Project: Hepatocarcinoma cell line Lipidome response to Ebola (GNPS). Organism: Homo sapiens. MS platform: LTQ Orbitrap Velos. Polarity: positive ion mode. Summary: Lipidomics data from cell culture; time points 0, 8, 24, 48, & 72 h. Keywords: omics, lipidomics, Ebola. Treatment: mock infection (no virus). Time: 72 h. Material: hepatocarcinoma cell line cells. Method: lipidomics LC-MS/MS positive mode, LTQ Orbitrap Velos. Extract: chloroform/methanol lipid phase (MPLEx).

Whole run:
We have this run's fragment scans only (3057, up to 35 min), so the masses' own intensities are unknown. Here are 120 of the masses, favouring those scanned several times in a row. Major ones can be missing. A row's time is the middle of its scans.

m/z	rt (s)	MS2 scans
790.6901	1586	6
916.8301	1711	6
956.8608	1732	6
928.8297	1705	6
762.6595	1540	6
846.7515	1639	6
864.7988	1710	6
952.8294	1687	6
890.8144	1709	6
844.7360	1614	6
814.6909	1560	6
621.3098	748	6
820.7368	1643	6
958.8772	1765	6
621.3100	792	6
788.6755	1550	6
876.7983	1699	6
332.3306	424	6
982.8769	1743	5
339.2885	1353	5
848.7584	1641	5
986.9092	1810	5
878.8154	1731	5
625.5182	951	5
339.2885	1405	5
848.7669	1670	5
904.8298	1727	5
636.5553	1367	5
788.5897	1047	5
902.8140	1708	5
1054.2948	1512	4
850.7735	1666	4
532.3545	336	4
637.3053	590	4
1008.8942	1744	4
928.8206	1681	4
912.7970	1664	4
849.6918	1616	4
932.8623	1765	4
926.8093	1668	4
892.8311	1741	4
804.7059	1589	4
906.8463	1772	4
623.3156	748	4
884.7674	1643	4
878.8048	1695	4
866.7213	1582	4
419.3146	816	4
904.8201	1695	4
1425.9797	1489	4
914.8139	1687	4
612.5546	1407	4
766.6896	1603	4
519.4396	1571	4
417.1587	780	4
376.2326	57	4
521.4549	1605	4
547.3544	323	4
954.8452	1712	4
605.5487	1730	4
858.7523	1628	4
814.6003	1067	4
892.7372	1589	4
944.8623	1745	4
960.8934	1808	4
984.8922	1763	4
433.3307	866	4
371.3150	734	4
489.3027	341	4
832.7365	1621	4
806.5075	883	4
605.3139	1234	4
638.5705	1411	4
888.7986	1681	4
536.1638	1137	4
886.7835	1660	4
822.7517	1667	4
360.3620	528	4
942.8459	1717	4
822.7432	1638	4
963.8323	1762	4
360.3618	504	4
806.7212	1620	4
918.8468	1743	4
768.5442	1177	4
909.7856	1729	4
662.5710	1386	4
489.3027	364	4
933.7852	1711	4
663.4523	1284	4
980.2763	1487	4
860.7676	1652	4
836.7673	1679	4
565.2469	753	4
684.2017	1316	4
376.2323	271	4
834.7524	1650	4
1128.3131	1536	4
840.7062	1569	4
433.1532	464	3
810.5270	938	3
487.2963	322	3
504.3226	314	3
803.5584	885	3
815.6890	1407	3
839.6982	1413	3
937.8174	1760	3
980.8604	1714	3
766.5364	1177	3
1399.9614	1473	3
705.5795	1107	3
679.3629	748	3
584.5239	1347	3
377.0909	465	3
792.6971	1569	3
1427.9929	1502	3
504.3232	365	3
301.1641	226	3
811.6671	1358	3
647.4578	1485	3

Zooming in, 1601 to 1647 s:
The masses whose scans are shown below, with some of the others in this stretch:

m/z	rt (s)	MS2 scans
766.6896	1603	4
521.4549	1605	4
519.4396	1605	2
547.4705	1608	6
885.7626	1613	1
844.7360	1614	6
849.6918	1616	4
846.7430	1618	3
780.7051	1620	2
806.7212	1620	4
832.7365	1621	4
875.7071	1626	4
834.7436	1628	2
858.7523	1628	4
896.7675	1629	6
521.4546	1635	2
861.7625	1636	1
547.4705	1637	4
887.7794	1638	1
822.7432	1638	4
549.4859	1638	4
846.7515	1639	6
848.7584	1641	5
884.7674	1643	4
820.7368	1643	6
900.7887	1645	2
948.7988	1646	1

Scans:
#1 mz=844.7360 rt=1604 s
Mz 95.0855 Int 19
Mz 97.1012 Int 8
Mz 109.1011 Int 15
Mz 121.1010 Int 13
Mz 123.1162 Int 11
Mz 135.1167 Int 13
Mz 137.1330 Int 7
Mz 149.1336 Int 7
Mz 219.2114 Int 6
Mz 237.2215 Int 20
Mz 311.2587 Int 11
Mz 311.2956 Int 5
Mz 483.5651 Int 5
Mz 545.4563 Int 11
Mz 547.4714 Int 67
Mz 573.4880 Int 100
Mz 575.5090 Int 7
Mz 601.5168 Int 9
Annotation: triacylglycerol; TG 50:4; C53H94O6; [M+NH4]+.
Peak formulas, by exact mass:
601.5168 = C39H69O4+
573.4880 = C37H65O4+
547.4714 = C35H63O4+
545.4563 = C35H61O4+
311.2956 = C20H39O2+
311.2587 = C19H35O3+
237.2215 = C16H29O+
219.2114 = C16H27+
137.1330 = C10H17+
135.1167 = C10H15+
123.1162 = C9H15+
121.1010 = C9H13+
109.1011 = C8H13+
97.1012 = C7H13+
95.0855 = C7H11+

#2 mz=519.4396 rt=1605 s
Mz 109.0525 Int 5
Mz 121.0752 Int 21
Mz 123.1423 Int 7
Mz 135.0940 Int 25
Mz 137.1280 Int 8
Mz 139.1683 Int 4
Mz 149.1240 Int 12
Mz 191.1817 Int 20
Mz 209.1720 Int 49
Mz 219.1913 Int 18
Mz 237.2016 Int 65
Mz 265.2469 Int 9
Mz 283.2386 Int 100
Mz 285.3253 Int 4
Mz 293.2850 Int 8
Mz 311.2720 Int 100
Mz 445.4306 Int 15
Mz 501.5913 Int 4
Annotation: The ion is C33H59O4+. A better scan would help confirm this. Some main peaks are unassigned, so the spectrum may be mixed.

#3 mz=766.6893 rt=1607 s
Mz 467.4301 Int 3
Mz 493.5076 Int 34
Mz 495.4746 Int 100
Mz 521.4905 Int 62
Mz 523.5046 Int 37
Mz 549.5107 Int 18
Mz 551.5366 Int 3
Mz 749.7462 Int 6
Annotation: Ion formula probably C47H92NO6+.

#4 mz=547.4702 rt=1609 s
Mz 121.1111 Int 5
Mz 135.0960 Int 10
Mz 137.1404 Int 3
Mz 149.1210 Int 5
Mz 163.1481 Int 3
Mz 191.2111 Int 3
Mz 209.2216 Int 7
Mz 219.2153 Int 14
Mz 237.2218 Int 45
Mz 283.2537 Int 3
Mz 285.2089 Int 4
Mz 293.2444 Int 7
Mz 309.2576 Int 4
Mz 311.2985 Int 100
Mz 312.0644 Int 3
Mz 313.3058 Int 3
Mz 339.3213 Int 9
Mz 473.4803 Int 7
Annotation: Ion formula probably C35H63O4+. A better scan would help confirm this. Some main peaks are unassigned, so the spectrum may be mixed.

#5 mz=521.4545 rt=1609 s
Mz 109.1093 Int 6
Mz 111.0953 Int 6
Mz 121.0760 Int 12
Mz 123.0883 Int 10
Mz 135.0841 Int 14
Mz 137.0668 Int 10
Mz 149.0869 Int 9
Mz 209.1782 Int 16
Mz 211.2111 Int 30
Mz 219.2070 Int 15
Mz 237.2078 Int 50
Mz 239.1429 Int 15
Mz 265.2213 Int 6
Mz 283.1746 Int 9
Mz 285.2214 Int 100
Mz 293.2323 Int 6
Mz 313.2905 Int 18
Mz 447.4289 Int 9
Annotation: The ion is C33H61O4+. A better scan would help confirm this.

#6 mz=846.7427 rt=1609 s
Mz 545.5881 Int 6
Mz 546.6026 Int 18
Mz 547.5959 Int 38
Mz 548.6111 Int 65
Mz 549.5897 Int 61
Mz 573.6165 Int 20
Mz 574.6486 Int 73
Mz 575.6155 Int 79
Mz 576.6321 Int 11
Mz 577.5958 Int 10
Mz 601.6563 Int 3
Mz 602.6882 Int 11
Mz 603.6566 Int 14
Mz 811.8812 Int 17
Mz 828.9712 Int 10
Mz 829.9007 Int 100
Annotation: Ion formula probably C53H98NO6+. What was isolated is the M+2 isotope of that ion.

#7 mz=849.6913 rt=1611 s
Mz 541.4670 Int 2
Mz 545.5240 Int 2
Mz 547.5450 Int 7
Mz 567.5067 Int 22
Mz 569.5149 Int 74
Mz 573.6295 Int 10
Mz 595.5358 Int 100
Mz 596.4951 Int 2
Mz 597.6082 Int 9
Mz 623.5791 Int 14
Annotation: Elutes with scan 1, and the two masses fit one molecule, C53H94O6, as [M+NH4]+ there and [M+Na]+ here. The ion is then C53H94NaO6+.

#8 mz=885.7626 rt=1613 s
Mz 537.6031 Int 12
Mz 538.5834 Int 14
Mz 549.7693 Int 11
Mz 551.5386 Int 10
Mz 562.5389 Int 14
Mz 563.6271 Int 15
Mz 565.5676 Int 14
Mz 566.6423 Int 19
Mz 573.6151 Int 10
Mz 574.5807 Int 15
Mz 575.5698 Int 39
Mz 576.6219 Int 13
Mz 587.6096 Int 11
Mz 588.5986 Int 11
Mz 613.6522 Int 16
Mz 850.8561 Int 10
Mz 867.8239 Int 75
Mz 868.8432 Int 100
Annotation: Ion formula probably C55H101N2O6+. This ion alone may not settle the call.

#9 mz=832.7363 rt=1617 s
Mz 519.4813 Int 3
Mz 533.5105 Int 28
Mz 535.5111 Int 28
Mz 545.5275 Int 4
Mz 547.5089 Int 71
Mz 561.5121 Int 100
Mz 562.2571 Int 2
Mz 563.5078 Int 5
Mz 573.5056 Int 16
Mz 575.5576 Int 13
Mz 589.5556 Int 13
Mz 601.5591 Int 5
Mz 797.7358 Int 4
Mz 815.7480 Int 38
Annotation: Ion formula probably C52H98NO6+. Class: Glycerolipids.
Peak formulas, by exact mass:
589.5556 = C39H73O3+
561.5121 = C36H67NO3+•
547.5089 = C36H67O3+
545.5275 = C37H69O2+

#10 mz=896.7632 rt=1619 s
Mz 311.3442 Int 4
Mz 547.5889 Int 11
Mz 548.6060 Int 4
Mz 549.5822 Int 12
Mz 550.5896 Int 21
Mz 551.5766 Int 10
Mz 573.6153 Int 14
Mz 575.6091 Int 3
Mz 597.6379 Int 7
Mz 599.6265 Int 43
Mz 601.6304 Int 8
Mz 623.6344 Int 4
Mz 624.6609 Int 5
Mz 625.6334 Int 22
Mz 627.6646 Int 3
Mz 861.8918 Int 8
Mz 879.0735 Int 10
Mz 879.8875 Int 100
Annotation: The ion is C57H102NO6+. A better scan would help confirm this.

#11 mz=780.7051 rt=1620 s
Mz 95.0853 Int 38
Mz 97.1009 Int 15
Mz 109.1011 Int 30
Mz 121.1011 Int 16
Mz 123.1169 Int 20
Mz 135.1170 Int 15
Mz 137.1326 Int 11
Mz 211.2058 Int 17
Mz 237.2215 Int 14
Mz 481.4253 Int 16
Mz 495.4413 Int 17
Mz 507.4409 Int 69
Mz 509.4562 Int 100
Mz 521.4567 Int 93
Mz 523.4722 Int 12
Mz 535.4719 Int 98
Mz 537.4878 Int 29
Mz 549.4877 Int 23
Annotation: Lipid: TG 45:1 (C48H90O6, [M+NH4]+).
Peak formulas, by exact mass:
549.4877 = C35H65O4+
537.4878 = C34H65O4+
535.4719 = C34H63O4+
523.4722 = C33H63O4+
521.4567 = C33H61O4+
509.4562 = C32H61O4+
507.4409 = C32H59O4+
495.4413 = C31H59O4+
481.4253 = C30H57O4+
237.2215 = C16H29O+
211.2058 = C14H27O+
137.1326 = C10H17+
135.1170 = C10H15+
123.1169 = C9H15+
121.1011 = C9H13+
109.1011 = C8H13+
97.1009 = C7H13+
95.0853 = C7H11+

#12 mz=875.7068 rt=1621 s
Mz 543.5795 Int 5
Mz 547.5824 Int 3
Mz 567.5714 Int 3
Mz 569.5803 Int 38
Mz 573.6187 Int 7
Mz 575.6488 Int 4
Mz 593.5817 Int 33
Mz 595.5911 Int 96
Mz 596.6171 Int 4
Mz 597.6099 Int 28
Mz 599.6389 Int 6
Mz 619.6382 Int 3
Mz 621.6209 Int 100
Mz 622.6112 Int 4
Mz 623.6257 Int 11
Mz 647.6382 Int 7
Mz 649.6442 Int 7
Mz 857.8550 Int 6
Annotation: The ion is C55H96NaO6+. A better scan would help confirm this.

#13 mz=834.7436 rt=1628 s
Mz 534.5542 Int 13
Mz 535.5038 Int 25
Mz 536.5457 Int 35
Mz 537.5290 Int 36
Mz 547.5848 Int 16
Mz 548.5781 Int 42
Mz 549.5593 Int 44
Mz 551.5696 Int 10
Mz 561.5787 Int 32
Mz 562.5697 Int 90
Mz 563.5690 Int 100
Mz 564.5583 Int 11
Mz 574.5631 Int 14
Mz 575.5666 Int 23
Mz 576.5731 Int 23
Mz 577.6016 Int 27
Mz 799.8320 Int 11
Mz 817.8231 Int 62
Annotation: Ion formula probably C52H98NO6+. What was isolated is the M+2 isotope of that ion.

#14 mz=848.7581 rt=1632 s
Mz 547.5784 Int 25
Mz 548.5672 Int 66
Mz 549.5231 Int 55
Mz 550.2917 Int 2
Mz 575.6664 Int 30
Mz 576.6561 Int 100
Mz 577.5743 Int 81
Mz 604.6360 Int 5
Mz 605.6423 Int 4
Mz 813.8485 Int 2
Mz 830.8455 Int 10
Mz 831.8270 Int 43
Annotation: The ion is C53H100NO6+. What was isolated is the M+2 isotope of that ion.

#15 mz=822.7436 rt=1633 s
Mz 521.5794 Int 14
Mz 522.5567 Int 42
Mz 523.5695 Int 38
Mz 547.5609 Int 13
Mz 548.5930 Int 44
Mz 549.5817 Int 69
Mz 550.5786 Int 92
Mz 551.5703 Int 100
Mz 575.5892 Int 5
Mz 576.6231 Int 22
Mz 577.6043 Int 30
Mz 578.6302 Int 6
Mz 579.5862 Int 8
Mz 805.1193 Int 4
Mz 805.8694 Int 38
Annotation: Ion formula probably C51H98NO6+. What was isolated is the M+2 isotope of that ion.

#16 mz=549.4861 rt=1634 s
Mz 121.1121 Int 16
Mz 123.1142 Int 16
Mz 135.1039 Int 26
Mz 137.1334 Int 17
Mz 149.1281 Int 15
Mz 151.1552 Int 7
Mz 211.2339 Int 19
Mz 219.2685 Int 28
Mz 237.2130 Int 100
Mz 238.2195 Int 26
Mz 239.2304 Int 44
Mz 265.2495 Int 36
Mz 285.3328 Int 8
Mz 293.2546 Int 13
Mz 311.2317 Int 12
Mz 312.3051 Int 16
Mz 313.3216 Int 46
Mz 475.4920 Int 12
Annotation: The ion is C35H65O4+. A better scan would help confirm this. Some main peaks are unassigned, so the spectrum may be mixed.

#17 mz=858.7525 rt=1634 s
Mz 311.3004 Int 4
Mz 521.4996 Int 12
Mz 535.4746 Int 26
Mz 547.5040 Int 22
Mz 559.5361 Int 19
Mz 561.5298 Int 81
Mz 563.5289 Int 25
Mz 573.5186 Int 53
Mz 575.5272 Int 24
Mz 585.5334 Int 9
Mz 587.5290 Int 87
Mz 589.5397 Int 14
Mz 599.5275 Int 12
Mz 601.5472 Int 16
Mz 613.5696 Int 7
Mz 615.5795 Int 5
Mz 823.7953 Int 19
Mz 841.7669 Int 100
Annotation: Ion formula probably C54H100NO6+.

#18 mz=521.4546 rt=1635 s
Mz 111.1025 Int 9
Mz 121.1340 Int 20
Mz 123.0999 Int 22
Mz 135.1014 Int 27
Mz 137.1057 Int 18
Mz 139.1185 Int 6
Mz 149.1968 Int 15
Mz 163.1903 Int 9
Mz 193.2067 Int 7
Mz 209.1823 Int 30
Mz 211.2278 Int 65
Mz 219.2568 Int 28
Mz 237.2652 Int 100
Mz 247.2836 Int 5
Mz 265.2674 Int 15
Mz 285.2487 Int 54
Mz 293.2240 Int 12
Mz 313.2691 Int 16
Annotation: Ion formula probably C33H61O4+. A better scan would help confirm this. Some main peaks are unassigned, so the spectrum may be mixed.

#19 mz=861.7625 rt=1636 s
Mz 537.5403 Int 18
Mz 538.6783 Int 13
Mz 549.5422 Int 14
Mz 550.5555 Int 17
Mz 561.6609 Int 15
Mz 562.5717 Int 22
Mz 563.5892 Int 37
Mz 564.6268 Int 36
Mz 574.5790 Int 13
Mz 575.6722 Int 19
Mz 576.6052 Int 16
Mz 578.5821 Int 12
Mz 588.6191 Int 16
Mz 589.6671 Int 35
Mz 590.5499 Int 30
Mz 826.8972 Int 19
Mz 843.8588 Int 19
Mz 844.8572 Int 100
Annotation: Ion formula probably C53H101N2O6+. This ion alone may not settle the call.

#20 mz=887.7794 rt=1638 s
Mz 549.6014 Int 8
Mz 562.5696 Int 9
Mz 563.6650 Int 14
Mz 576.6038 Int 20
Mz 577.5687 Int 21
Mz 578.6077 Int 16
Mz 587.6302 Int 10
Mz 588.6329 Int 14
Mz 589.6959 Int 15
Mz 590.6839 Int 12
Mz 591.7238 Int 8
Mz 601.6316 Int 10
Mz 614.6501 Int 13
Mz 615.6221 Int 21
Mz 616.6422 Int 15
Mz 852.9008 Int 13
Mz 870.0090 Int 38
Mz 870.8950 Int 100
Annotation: The ion is C55H103N2O6+. This ion alone may not settle the call.

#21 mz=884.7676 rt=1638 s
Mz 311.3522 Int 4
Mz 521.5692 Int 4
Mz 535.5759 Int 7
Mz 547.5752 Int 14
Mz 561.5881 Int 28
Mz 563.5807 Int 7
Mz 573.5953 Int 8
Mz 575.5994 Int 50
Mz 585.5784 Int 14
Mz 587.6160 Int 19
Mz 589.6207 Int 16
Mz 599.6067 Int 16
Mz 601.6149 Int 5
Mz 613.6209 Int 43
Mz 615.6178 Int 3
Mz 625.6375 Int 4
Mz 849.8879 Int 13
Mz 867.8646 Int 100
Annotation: Ion formula probably C56H102NO6+.

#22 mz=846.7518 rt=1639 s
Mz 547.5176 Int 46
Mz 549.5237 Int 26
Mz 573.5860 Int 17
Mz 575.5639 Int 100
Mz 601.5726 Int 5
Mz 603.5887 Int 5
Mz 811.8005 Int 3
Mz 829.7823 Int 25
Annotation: Ion formula probably C53H100NO6+.
Peak formulas, by exact mass:
549.5237 = C36H69O3+

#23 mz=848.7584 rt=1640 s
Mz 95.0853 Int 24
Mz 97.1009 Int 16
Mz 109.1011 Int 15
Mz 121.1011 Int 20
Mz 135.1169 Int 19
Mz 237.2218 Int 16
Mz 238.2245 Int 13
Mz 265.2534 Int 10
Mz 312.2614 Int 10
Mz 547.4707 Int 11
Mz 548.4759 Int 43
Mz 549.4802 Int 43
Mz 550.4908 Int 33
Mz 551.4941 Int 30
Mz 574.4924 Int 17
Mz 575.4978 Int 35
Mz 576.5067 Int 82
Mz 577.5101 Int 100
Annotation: Ion formula probably C53H100NO6+. What was isolated is the M+2 isotope of that ion.

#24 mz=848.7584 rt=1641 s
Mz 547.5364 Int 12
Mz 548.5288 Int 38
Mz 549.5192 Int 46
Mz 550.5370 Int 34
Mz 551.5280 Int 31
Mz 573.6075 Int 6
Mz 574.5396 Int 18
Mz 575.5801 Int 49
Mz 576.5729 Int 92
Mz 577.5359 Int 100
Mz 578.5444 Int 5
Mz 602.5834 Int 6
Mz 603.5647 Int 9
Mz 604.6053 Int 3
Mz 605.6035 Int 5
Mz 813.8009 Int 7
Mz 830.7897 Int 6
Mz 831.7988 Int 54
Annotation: Ion formula probably C53H100NO6+. What was isolated is the M+2 isotope of that ion.

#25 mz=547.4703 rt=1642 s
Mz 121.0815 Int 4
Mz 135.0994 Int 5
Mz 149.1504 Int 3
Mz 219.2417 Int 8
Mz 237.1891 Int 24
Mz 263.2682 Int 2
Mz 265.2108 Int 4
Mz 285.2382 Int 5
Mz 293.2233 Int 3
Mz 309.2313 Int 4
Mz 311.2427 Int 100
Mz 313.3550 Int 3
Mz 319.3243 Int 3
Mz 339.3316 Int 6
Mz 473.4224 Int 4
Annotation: The ion is C35H63O4+. A better scan would help confirm this. Some main peaks are unassigned, so the spectrum may be mixed.

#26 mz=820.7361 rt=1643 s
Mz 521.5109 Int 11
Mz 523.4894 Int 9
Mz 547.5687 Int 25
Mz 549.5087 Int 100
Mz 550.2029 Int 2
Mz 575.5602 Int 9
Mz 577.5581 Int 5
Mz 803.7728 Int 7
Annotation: The ion is C51H98NO6+. A better scan would help confirm this.

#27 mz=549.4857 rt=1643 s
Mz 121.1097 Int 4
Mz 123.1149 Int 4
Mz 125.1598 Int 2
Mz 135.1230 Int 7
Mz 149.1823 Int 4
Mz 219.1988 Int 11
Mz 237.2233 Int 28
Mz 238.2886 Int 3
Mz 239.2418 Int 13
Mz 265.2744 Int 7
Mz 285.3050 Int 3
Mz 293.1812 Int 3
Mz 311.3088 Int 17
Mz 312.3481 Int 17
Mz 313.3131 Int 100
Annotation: The ion is C35H65O4+. A better scan would help confirm this.

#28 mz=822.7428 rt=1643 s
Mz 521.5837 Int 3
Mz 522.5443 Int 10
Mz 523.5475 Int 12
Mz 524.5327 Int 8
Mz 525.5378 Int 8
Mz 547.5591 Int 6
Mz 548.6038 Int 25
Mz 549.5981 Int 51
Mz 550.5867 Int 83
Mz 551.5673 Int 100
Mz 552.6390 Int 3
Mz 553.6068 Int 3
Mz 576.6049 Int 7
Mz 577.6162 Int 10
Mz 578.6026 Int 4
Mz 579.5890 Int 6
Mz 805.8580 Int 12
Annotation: The ion is C51H98NO6+. What was isolated is the M+2 isotope of that ion.

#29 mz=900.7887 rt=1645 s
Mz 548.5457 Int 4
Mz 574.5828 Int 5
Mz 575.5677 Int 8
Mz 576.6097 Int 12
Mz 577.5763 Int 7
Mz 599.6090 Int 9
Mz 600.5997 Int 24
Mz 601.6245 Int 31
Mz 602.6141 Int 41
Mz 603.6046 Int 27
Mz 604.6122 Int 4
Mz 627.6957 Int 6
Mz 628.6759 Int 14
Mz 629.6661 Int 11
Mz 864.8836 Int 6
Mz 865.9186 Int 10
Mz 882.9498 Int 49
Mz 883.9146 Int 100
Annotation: Ion formula probably C57H104NO6+. What was isolated is the M+2 isotope of that ion.

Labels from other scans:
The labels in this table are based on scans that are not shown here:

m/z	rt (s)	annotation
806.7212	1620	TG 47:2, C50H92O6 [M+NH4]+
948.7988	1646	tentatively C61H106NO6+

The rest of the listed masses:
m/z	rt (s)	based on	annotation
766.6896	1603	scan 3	tentatively C47H92NO6+
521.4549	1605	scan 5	probably C33H61O4+
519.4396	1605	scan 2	probably C33H59O4+ (the spectrum may be mixed)
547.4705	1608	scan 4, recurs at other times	tentatively C35H63O4+ (the spectrum may be mixed) (perhaps background, or a peak's tail)
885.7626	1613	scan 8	tentatively C55H101N2O6+
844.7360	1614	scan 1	TG 50:4, C53H94O6 [M+NH4]+
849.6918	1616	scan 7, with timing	probably [M+Na]+ of the molecule that gives 844.7360 (TG 50:4)
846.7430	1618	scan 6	perhaps an isotope peak of C53H98NO6+
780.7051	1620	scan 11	TG 45:1, C48H90O6 [M+NH4]+
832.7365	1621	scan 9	tentatively C52H98NO6+
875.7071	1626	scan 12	probably C55H96NaO6+
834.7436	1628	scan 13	perhaps an isotope peak of C52H98NO6+
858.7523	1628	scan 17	tentatively C54H100NO6+
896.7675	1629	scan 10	probably C57H102NO6+
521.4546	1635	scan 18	tentatively C33H61O4+ (the spectrum may be mixed)
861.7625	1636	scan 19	tentatively C53H101N2O6+
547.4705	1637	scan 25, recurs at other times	probably C35H63O4+ (the spectrum may be mixed) (perhaps background, or a peak's tail)
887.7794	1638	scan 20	probably C55H103N2O6+
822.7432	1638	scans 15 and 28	perhaps an isotope peak of C51H98NO6+
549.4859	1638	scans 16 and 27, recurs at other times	probably C35H65O4+ (the spectrum may be mixed) (perhaps background, or a peak's tail)
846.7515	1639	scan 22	tentatively C53H100NO6+
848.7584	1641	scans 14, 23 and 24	perhaps an isotope peak of C53H100NO6+
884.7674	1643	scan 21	tentatively C56H102NO6+
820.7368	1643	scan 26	probably C51H98NO6+
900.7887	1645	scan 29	perhaps an isotope peak of C57H104NO6+

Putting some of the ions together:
- At 1614 s, 2 masses probably come from one molecule, TG 50:4 (C53H94O6): 844.7360 [M+NH4]+ and 849.6918 [M+Na]+.